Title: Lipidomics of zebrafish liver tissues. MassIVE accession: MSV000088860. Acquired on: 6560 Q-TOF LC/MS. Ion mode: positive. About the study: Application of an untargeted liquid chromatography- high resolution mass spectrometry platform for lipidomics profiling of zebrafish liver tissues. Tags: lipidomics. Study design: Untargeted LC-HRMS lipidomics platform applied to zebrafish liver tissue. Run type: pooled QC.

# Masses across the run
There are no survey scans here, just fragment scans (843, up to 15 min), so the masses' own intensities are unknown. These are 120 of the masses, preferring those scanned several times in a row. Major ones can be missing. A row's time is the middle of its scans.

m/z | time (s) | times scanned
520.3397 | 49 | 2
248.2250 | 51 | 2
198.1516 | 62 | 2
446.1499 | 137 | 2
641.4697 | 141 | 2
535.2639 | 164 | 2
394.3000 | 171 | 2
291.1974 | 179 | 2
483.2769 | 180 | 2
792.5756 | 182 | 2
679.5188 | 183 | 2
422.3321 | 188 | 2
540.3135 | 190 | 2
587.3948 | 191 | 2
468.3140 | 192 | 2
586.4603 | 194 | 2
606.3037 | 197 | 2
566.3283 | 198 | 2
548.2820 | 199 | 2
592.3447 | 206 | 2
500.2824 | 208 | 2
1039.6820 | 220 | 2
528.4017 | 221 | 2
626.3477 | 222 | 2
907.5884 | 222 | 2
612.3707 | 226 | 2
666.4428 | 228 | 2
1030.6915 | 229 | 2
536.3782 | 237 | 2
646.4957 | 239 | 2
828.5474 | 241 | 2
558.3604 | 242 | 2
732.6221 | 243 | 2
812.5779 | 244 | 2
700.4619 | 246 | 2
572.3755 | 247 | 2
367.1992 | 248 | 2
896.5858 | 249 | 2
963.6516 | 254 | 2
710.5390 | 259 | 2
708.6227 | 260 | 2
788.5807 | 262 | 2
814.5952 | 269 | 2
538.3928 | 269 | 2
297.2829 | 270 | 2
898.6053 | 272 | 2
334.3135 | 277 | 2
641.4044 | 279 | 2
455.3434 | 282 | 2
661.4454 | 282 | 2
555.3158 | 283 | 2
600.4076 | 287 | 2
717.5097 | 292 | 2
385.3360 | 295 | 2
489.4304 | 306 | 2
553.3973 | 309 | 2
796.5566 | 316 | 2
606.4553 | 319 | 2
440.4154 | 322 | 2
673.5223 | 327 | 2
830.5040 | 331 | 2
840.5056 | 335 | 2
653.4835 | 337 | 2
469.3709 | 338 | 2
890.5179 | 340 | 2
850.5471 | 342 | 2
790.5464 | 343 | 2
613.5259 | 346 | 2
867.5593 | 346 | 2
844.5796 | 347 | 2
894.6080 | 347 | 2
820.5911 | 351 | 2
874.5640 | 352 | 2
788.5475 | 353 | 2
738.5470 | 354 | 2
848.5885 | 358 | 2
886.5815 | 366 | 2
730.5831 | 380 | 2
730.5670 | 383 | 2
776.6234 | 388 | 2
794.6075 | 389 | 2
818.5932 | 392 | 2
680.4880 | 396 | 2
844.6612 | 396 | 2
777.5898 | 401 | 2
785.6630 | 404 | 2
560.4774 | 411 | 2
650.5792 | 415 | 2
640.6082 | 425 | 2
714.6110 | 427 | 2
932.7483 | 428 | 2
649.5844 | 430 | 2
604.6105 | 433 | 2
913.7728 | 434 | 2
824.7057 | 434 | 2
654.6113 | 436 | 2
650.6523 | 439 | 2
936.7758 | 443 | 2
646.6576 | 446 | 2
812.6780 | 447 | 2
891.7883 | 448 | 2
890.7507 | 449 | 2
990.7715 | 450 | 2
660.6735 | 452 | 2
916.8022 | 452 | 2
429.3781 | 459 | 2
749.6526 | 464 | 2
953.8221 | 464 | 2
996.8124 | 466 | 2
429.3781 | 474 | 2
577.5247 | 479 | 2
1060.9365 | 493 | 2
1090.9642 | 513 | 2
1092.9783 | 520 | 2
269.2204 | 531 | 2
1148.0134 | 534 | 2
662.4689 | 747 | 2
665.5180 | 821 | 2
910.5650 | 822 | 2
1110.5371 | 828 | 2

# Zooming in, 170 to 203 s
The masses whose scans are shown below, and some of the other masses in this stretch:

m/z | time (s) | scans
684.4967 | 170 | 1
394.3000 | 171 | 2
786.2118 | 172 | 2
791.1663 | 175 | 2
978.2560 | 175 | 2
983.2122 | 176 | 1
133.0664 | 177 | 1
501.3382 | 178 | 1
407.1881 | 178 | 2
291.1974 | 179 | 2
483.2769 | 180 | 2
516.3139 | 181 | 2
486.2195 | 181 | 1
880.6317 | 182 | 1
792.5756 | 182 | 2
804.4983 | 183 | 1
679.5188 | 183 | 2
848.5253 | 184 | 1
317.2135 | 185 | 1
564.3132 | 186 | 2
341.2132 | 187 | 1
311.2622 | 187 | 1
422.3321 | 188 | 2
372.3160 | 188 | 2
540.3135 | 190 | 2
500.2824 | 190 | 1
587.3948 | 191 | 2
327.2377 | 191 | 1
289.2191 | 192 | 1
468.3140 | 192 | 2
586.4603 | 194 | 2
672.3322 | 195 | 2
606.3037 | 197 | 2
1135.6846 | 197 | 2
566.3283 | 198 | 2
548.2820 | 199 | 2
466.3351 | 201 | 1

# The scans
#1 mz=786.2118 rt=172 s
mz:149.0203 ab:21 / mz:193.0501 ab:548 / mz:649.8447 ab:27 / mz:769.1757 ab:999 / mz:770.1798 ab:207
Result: [M+NH4]+ of C40H32O16, probably O=C1OCCOC(=O)c2ccc(cc2)C(=O)OCCOC(=O)c2ccc(cc2)C(=O)OCCOC(=O)c2ccc(cc2)C(=O)OCCOC(=O)c2ccc1cc2.
Assigned peaks:
- 193.0501 C10H9O4+
- 769.1757 C40H33O16+ (loss of NH3)
Chance of each structure for C40H32O16 [M+NH4]+:
- O=C1OCCOC(=O)c2ccc(cc2)C(=O)OCCOC(=O)c2ccc(cc2)C(=O)OCCOC(=O)c2ccc(cc2)C(=O)OCCOC(=O)c2ccc1cc2, p=0.72
- none of these, p=0.28

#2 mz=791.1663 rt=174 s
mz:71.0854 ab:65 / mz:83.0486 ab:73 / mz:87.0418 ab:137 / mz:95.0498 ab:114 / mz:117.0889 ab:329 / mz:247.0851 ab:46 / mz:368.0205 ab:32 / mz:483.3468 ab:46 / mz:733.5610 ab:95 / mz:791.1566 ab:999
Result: Comes out with scan 1, and together they fit one molecule, C40H32O16, as [M+NH4]+ there and [M+Na]+ here. The ion is then C40H32NaO16+.

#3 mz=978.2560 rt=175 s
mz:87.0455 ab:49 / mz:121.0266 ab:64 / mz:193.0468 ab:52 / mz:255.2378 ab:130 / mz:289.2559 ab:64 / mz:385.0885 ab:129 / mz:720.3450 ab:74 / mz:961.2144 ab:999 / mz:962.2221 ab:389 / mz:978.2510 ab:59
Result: [M+NH4]+ of C50H40O20, probably O=C1OCCOC(=O)c2ccc(cc2)C(=O)OCCOC(=O)c2ccc(cc2)C(=O)OCCOC(=O)c2ccc(cc2)C(=O)OCCOC(=O)c2ccc(cc2)C(=O)OCCOC(=O)c2ccc1cc2.
Assigned peaks:
- 961.2144 C50H41O20+ (loss of NH3)
- 962.2221 C50H42O20+•
- 978.2510 precursor
Chance of each structure for C50H40O20 [M+NH4]+:
- O=C1OCCOC(=O)c2ccc(cc2)C(=O)OCCOC(=O)c2ccc(cc2)C(=O)OCCOC(=O)c2ccc(cc2)C(=O)OCCOC(=O)c2ccc(cc2)C(=O)OCCOC(=O)c2ccc1cc2, p=0.77
- none of these, p=0.23

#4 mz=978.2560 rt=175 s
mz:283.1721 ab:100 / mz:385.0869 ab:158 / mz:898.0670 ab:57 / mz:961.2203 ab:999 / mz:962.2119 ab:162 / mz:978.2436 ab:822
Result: [M+NH4]+ of C50H40O20, probably O=C1OCCOC(=O)c2ccc(cc2)C(=O)OCCOC(=O)c2ccc(cc2)C(=O)OCCOC(=O)c2ccc(cc2)C(=O)OCCOC(=O)c2ccc(cc2)C(=O)OCCOC(=O)c2ccc1cc2. This scan alone may not settle the call.
Assigned peaks:
- 961.2203 C50H41O20+ (loss of NH3)
- 962.2119 C49H40NO20+ (loss of CH4)
- 978.2436 precursor
Chance of each structure for C50H40O20 [M+NH4]+:
- O=C1OCCOC(=O)c2ccc(cc2)C(=O)OCCOC(=O)c2ccc(cc2)C(=O)OCCOC(=O)c2ccc(cc2)C(=O)OCCOC(=O)c2ccc(cc2)C(=O)OCCOC(=O)c2ccc1cc2, p=0.75
- none of these, p=0.25

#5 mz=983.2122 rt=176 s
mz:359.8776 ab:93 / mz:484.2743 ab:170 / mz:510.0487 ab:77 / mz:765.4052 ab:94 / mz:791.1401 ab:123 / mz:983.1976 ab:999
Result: Elutes with scan 3, and together they fit one molecule, C50H40O20, as [M+NH4]+ there and [M+Na]+ here. That would make the ion C50H40NaO20+.

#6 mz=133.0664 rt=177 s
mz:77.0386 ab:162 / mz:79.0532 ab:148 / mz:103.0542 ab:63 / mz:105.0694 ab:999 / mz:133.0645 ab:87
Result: Composition C9H9O+; not identified further.
Assigned peaks:
- 77.0386 C6H5+ (loss of C3H4O)
- 79.0532 C6H7+ (loss of C3H2O)
- 103.0542 C8H7+ (loss of CH2O)
- 105.0694 C8H9+ (loss of CO)
- 133.0645 precursor

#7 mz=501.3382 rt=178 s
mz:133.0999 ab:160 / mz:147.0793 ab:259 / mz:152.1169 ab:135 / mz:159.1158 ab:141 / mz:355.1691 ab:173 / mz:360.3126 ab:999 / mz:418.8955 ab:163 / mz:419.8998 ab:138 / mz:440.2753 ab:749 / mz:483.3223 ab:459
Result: Precursor loses H2O to 483.3223, C2H8NO4P to 360.3126.

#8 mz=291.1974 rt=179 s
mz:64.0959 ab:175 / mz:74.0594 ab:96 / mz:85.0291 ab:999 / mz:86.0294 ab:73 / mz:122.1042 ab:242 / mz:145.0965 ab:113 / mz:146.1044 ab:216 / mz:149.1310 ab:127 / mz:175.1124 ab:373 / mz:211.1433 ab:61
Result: Best ion formula, uncertain: C18H27O3+.
Assigned peaks:
- 85.0291 C4H5O2+
- 175.1124 C12H15O+
Chance of each structure for C18H26O3 [M+H]+:
- ethyl (E)-4-[2,5-di(propan-2-yl)phenoxy]but-2-enoate, CCOC(=O)C=CCOc1cc(C(C)C)ccc1C(C)C, p=0.12
- none of these, p=0.88

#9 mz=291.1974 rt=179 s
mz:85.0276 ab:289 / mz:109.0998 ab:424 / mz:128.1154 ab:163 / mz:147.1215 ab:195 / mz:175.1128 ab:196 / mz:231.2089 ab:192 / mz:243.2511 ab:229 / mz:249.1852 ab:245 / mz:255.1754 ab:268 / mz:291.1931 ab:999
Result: Best ion formula, uncertain: C18H27O3+.

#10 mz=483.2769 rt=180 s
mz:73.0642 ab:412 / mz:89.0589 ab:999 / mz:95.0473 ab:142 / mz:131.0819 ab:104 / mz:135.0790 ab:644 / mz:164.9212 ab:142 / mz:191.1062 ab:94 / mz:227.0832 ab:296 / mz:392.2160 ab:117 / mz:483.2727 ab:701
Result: Best ion formula, uncertain: C27H40NaO6+. Another ion of the same compound would help confirm this.
Assigned peaks:
- 73.0642 C4H9O+
- 95.0473 C4H8NaO+
- 191.1062 C12H15O2+
- 392.2160 C20H33NaO6+•
- 483.2727 precursor

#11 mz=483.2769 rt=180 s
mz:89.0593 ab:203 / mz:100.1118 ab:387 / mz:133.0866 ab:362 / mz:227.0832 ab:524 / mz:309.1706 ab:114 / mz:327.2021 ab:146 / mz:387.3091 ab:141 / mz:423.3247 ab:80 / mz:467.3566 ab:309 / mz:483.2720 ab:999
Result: Best ion formula, uncertain: C27H40NaO6+. Another ion of the same compound would help confirm this.
Assigned peaks:
- 309.1706 C17H25O5+
- 483.2720 precursor

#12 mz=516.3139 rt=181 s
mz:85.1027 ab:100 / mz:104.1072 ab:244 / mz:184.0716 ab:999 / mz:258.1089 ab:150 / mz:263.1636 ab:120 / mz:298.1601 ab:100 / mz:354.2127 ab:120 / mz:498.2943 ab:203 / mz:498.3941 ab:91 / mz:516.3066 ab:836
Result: lysophosphatidylcholine; LPC 18:4; C26H46NO7P; [M+H]+.
Assigned peaks:
- 104.1072 C5H14NO+
- 258.1089 C8H21NO6P+
- 263.1636 C16H23O3+
- 498.2943 C26H45NO6P+ (loss of H2O)
- 516.3066 precursor

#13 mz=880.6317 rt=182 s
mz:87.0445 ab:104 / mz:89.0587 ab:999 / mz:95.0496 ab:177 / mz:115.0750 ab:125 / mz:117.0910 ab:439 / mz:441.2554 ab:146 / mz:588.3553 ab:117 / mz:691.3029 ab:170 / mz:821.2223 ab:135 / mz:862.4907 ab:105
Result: Low-mass fragments fit 95.0496 C6H7O+, 89.0587 C4H9O2+, 87.0445 C4H7O2+. Often a marker: 89.0587 (polyethylene glycol unit); isomers are possible.

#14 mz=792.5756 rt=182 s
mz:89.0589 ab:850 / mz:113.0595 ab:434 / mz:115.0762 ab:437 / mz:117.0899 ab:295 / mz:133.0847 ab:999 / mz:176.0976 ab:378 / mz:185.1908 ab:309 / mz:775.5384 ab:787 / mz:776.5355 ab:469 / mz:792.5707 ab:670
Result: Best ion formula, uncertain: C38H82NO15+.
Assigned peaks:
- 89.0589 C4H9O2+
- 113.0595 C6H9O2+
- 115.0762 C6H11O2+
- 117.0899 C6H13O2+
- 133.0847 C6H13O3+
- 185.1908 C12H25O+
- 775.5384 C38H79O15+ (loss of NH3)
- 776.5355 C37H78NO15+ (loss of CH4)
- 792.5707 precursor

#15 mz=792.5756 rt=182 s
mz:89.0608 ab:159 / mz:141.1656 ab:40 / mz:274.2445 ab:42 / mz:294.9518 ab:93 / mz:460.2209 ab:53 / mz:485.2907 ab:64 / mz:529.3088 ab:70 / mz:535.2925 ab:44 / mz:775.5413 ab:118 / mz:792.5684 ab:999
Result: Best ion formula, uncertain: C38H82NO15+. This scan alone may not settle the call.

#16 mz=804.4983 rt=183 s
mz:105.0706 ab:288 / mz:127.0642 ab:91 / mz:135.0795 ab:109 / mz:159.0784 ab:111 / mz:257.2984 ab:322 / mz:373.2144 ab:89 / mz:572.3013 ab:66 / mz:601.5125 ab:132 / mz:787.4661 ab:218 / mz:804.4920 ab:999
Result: Precursor loses NH3 to 787.4661. Low-mass fragments fit 105.0706 C8H9+.

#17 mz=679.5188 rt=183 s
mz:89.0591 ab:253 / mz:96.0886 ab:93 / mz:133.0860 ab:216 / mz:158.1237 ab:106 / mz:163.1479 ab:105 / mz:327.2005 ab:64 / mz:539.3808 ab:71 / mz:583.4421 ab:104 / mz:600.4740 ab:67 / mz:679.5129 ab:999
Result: Best ion formula, uncertain: C40H71O8+.
Assigned peaks:
- 163.1479 C12H19+
- 327.2005 C14H31O8+
- 600.4740 C38H64O5+•
- 679.5129 precursor
Chance of each structure for C40H70O8 [M+H]+:
- bis[2-(2-dodecoxyethoxy)ethyl] benzene-1,2-dicarboxylate, CCCCCCCCCCCCOCCOCCOC(=O)c1ccccc1C(=O)OCCOCCOCCCCCCCCCCCC, p=0.13
- none of these, p=0.87

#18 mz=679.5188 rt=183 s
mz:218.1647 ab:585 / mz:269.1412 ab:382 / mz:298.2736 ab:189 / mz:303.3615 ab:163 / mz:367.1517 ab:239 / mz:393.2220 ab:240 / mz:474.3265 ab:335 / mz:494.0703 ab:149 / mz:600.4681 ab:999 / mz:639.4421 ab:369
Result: Best ion formula, uncertain: C40H71O8+. This scan alone may not settle the call.

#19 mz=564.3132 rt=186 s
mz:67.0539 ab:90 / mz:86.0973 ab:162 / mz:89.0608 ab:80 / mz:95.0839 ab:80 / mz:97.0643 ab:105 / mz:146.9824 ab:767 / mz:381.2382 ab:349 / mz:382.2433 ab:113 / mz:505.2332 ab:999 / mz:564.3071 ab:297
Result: A weak lead: LPC 20:5, C28H48NO7P, [M+Na]+. This scan alone may not settle the call.
Assigned peaks:
- 67.0539 C5H7+
- 86.0973 C5H12N+
- 97.0643 C6H9O+
- 146.9824 C2H5NaO4P+
- 505.2332 C25H39NaO7P+ (loss of C3H9N)
- 564.3071 precursor

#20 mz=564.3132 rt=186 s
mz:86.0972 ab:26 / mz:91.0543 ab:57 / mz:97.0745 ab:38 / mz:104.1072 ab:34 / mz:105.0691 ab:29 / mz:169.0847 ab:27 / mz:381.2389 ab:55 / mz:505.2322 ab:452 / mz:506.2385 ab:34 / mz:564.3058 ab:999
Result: A weak lead: LPC 20:5, C28H48NO7P, [M+Na]+.
Assigned peaks:
- 86.0972 C5H12N+
- 91.0543 C7H7+
- 104.1072 C5H14NO+
- 105.0691 C8H9+
- 169.0847 C9H13O3+
- 505.2322 C25H39NaO7P+ (loss of C3H9N)
- 564.3058 precursor

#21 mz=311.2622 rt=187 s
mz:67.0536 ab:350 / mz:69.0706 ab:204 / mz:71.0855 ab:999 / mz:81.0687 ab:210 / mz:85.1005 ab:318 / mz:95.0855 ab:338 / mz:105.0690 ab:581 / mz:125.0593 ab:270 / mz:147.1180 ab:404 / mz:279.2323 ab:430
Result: Best ion formula, uncertain: C19H35O3+. This scan alone may not settle the call.
Assigned peaks:
- 67.0536 C5H7+
- 69.0706 C5H9+
- 71.0855 C5H11+
- 85.1005 C6H13+
- 95.0855 C7H11+
- 105.0690 C8H9+
- 125.0593 C7H9O2+
- 279.2323 C18H31O2+ (loss of CH4O)

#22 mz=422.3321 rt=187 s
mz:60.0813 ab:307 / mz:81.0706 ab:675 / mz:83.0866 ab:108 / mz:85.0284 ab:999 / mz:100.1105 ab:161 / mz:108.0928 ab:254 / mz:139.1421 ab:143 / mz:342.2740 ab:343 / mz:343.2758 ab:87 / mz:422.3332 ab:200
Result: Best ion formula, uncertain: C25H44NO4+. Likely class: Fatty Acyls.
Assigned peaks:
- 60.0813 C3H10N+
- 81.0706 C6H9+
- 85.0284 C4H5O2+

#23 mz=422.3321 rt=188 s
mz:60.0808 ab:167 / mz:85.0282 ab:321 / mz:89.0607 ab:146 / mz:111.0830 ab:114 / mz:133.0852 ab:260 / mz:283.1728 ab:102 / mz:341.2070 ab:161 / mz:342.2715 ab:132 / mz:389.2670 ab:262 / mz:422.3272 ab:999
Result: Best ion formula, uncertain: C25H44NO4+. This scan alone may not settle the call.

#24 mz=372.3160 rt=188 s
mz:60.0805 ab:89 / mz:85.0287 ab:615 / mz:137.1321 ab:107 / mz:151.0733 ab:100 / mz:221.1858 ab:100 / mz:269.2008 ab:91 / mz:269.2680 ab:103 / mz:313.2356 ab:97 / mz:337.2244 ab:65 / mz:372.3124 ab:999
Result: Best ion formula, uncertain: C21H42NO4+. Likely class: Fatty Acyls.
Assigned peaks:
- 60.0805 C3H10N+
- 85.0287 C4H5O2+
- 137.1321 C10H17+
- 313.2356 C18H33O4+ (loss of C3H9N)
- 372.3124 precursor

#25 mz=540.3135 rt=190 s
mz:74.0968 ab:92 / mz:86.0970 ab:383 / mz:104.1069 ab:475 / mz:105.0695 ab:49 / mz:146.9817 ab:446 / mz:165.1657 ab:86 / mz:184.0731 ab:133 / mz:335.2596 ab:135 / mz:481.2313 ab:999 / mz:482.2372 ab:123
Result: C26H48NNaO7P+; most likely C26H48NO7P as [M+Na]+. No structure assigned. Likely class: Glycerophospholipids.
Assigned peaks:
- 74.0968 C4H12N+
- 86.0970 C5H12N+
- 104.1069 C5H14NO+
- 105.0695 C8H9+
- 146.9817 C2H5NaO4P+
- 335.2596 C21H35O3+
- 481.2313 C23H39NaO7P+ (loss of C3H9N)

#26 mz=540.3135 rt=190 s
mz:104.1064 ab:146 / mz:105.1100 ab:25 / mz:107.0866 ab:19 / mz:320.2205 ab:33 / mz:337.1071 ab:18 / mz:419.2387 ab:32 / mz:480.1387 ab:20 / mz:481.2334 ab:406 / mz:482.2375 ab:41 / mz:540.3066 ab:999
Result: C26H48NNaO7P+; most likely C26H48NO7P as [M+Na]+. No structure assigned. Likely class: Glycerophospholipids.
Assigned peaks:
- 104.1064 C5H14NO+
- 481.2334 C23H39NaO7P+ (loss of C3H9N)
- 540.3066 precursor

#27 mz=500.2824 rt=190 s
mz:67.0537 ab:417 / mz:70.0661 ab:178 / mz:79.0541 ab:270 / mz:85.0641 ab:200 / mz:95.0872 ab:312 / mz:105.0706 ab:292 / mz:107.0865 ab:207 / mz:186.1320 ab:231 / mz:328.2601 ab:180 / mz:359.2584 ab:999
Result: lysophosphatidylethanolamine; LPE 20:5; C25H42NO7P; [M+H]+.
Assigned peaks:
- 67.0537 C5H7+
- 70.0661 C4H8N+
- 79.0541 C6H7+
- 85.0641 C5H9O+
- 105.0706 C8H9+
- 359.2584 C23H35O3+

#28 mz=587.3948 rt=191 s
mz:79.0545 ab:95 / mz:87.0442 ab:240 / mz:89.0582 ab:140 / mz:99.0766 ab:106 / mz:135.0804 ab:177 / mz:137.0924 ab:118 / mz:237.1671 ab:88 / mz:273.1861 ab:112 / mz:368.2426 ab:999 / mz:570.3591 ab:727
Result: Low-mass fragments fit 87.0442 C4H7O2+, 79.0545 C6H7+.

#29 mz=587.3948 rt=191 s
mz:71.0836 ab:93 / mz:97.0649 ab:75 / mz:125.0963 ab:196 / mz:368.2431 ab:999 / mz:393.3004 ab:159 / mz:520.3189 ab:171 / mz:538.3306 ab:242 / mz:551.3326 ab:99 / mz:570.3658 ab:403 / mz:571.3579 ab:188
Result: Ranked ion formulas (unconfirmed): C30H55N2O9+, score 0.88; C34H52N4NaO3+, score 0.08. Top candidate: [M+NH4]+ of C30H51NO9. Assuming C30H55N2O9+: peaks explained: 571.3579 C29H51N2O9+, 570.3658 C30H52NO9+, 393.3004 C24H41O4+, 368.2431 C20H34NO5+, 125.0963 C8H13O+, 97.0649 C6H9O+. Precursor loses NH3 to 570.3658.

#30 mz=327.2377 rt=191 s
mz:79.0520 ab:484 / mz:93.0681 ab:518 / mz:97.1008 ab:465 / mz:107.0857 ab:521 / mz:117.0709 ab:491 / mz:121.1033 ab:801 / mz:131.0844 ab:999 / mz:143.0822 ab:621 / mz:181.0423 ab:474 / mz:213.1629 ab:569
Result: Low-mass fragments fit 107.0857 C8H11+, 97.1008 C7H13+.

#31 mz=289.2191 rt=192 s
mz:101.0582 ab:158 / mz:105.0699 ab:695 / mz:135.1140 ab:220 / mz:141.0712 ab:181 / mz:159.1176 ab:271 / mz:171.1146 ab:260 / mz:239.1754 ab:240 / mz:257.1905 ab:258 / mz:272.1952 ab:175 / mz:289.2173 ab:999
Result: Best ion formula, uncertain: C19H29O2+.

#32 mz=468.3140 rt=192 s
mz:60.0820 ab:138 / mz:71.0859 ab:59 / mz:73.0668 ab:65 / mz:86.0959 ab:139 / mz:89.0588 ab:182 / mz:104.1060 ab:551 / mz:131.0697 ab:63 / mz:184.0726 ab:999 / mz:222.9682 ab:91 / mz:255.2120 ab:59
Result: Lipid: LPC 14:0 (C22H46NO7P, [M+H]+).
Assigned peaks:
- 71.0859 C5H11+
- 86.0959 C5H12N+
- 89.0588 C4H9O2+
- 104.1060 C5H14NO+
- 131.0697 C6H11O3+
- 184.0726 C5H15NO4P+
- 255.2120 C19H27+

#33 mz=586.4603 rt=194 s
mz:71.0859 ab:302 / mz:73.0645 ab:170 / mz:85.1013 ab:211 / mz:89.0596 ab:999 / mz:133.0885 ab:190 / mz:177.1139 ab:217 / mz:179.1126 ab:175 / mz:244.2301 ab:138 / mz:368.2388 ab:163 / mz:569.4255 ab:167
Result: Best ion formula, uncertain: C29H64NO10+. This scan alone may not settle the call.
Assigned peaks:
- 71.0859 C5H11+
- 73.0645 C4H9O+
- 85.1013 C6H13+
- 89.0596 C4H9O2+
- 177.1139 C11H15NO+•
- 569.4255 C29H61O10+ (loss of NH3)

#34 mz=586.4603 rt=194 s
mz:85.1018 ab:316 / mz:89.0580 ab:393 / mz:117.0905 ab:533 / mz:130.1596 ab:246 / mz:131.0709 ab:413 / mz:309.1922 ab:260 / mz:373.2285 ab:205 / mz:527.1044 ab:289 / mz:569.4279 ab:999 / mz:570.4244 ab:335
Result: Best ion formula, uncertain: C29H64NO10+. This scan alone may not settle the call.
Assigned peaks:
- 85.1018 C6H13+
- 117.0905 C6H13O2+
- 131.0709 C6H11O3+
- 309.1922 C14H29O7+
- 569.4279 C29H61O10+ (loss of NH3)
- 570.4244 C28H60NO10+ (loss of CH4)

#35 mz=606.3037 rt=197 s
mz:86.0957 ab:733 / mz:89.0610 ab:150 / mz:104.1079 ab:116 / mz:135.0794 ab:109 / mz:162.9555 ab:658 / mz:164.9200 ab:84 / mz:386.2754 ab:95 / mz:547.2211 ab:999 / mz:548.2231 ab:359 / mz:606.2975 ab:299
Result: Low-mass fragments fit 104.1079 C5H14NO+, 86.0957 C5H12N+.

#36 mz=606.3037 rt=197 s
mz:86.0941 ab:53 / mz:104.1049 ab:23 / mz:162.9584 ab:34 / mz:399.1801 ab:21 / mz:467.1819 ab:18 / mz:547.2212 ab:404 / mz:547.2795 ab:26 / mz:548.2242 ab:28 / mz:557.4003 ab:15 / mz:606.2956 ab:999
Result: Best ion formula, uncertain: C30H50KNO7P+. Another ion of the same compound would help confirm this.
Assigned peaks:
- 547.2212 C27H41KO7P+ (loss of C3H9N)
- 606.2956 precursor

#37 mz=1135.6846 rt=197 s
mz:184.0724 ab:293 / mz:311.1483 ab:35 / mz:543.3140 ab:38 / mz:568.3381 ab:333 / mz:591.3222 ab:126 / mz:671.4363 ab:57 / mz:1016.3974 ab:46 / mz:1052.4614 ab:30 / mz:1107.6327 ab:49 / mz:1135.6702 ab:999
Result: Best ion formula, uncertain: C60H101N2O14P2+.

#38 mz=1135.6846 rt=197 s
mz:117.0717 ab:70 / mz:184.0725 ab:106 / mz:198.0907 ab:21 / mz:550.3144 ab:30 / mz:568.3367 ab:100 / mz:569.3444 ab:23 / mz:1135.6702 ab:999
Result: Best ion formula, uncertain: C60H101N2O14P2+.

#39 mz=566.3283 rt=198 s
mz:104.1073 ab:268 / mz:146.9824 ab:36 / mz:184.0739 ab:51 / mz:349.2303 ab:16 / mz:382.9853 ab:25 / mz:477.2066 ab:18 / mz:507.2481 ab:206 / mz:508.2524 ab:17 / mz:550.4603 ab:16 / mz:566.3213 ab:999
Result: Probably LPC 20:4, C28H50NO7P, as [M+Na]+.
Assigned peaks:
- 104.1073 C5H14NO+
- 146.9824 C2H5NaO4P+
- 507.2481 C25H41NaO7P+ (loss of C3H9N)
- 566.3213 precursor

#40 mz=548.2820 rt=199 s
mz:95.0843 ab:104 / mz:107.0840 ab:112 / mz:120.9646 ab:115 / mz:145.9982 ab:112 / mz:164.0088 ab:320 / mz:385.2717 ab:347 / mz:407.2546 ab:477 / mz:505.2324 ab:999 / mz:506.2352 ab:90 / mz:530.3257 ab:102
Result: A weak lead: LPE 22:6, C27H44NO7P, [M+Na]+.
Assigned peaks:
- 145.9982 C2H6NNaO3P+
- 164.0088 C2H8NNaO4P+
- 407.2546 C25H36NaO3+
- 505.2324 C25H39NaO7P+ (loss of C2H5N)

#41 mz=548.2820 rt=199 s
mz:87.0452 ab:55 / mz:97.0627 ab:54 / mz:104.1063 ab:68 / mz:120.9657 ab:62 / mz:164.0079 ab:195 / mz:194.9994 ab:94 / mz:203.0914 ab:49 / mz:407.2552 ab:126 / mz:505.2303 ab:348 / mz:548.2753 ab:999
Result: A weak lead: LPE 22:6, C27H44NO7P, [M+Na]+.
Assigned peaks:
- 97.0627 C4H10NaO+
- 104.1063 C5H14NO+
- 164.0079 C2H8NNaO4P+
- 407.2552 C25H36NaO3+
- 505.2303 C25H39NaO7P+ (loss of C2H5N)
- 548.2753 precursor

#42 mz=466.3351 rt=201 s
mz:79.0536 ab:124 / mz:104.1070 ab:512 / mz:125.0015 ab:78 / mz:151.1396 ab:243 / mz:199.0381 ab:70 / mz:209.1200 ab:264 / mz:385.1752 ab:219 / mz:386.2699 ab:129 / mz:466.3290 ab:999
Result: Best ion formula, uncertain: C23H49NO6P+. This scan alone may not settle the call.

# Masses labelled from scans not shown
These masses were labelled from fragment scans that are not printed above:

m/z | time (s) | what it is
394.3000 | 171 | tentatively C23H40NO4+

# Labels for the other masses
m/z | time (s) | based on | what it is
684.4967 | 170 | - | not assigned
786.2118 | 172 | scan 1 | likely O=C1OCCOC(=O)c2ccc(cc2)C(=O)OCCOC(=O)c2ccc(cc2)C(=O)OCCOC(=O)c2ccc(cc2)C(=O)OCCOC(=O)c2ccc1cc2, C40H32O16 [M+NH4]+, usually a lab contaminant
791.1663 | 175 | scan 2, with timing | probably [M+Na]+ of the molecule that gives 786.2118 (C40H32O16), usually a lab contaminant
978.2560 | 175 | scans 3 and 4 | likely O=C1OCCOC(=O)c2ccc(cc2)C(=O)OCCOC(=O)c2ccc(cc2)C(=O)OCCOC(=O)c2ccc(cc2)C(=O)OCCOC(=O)c2ccc(cc2)C(=O)OCCOC(=O)c2ccc1cc2, C50H40O20 [M+NH4]+, usually a lab contaminant
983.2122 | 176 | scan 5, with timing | probably [M+Na]+ of the molecule that gives 978.2560 (C50H40O20), usually a lab contaminant
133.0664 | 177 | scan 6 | C9H9O+
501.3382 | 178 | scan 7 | not assigned
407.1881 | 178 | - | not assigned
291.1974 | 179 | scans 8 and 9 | tentatively C18H27O3+
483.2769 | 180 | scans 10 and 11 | tentatively C27H40NaO6+
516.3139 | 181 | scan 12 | LPC 18:4, C26H46NO7P [M+H]+
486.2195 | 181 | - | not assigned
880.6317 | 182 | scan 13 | not assigned
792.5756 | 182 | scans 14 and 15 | tentatively C38H82NO15+
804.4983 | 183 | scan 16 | not assigned
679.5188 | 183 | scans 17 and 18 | tentatively C40H71O8+
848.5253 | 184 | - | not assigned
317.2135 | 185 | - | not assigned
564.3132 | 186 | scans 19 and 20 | tentatively LPC 20:5, C28H48NO7P [M+Na]+
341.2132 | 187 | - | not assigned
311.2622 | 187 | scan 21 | tentatively C19H35O3+
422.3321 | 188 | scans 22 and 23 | tentatively C25H44NO4+
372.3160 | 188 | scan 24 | tentatively C21H42NO4+
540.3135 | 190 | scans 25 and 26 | probably C26H48NO7P [M+Na]+
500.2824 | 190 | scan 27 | LPE 20:5, C25H42NO7P [M+H]+
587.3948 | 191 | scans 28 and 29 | not assigned
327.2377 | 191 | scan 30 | not assigned
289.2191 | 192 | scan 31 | tentatively C19H29O2+
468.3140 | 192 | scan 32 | LPC 14:0, C22H46NO7P [M+H]+
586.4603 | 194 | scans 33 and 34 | tentatively C29H64NO10+
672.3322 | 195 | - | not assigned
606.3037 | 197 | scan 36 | tentatively C30H50KNO7P+
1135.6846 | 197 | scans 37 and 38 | tentatively C60H101N2O14P2+
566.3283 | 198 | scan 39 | likely LPC 20:4, C28H50NO7P [M+Na]+
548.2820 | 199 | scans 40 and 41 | tentatively LPE 22:6, C27H44NO7P [M+Na]+
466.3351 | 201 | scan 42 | tentatively C23H49NO6P+

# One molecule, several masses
- At 172 s, 2 masses probably come from one molecule, likely O=C1OCCOC(=O)c2ccc(cc2)C(=O)OCCOC(=O)c2ccc(cc2)C(=O)OCCOC(=O)c2ccc(cc2)C(=O)OCCOC(=O)c2ccc1cc2 (C40H32O16), usually a lab contaminant: 786.2118 [M+NH4]+ and 791.1663 [M+Na]+.
- At 175 s, 2 masses probably come from one molecule, likely O=C1OCCOC(=O)c2ccc(cc2)C(=O)OCCOC(=O)c2ccc(cc2)C(=O)OCCOC(=O)c2ccc(cc2)C(=O)OCCOC(=O)c2ccc(cc2)C(=O)OCCOC(=O)c2ccc1cc2 (C50H40O20), usually a lab contaminant: 978.2560 [M+NH4]+ and 983.2122 [M+Na]+.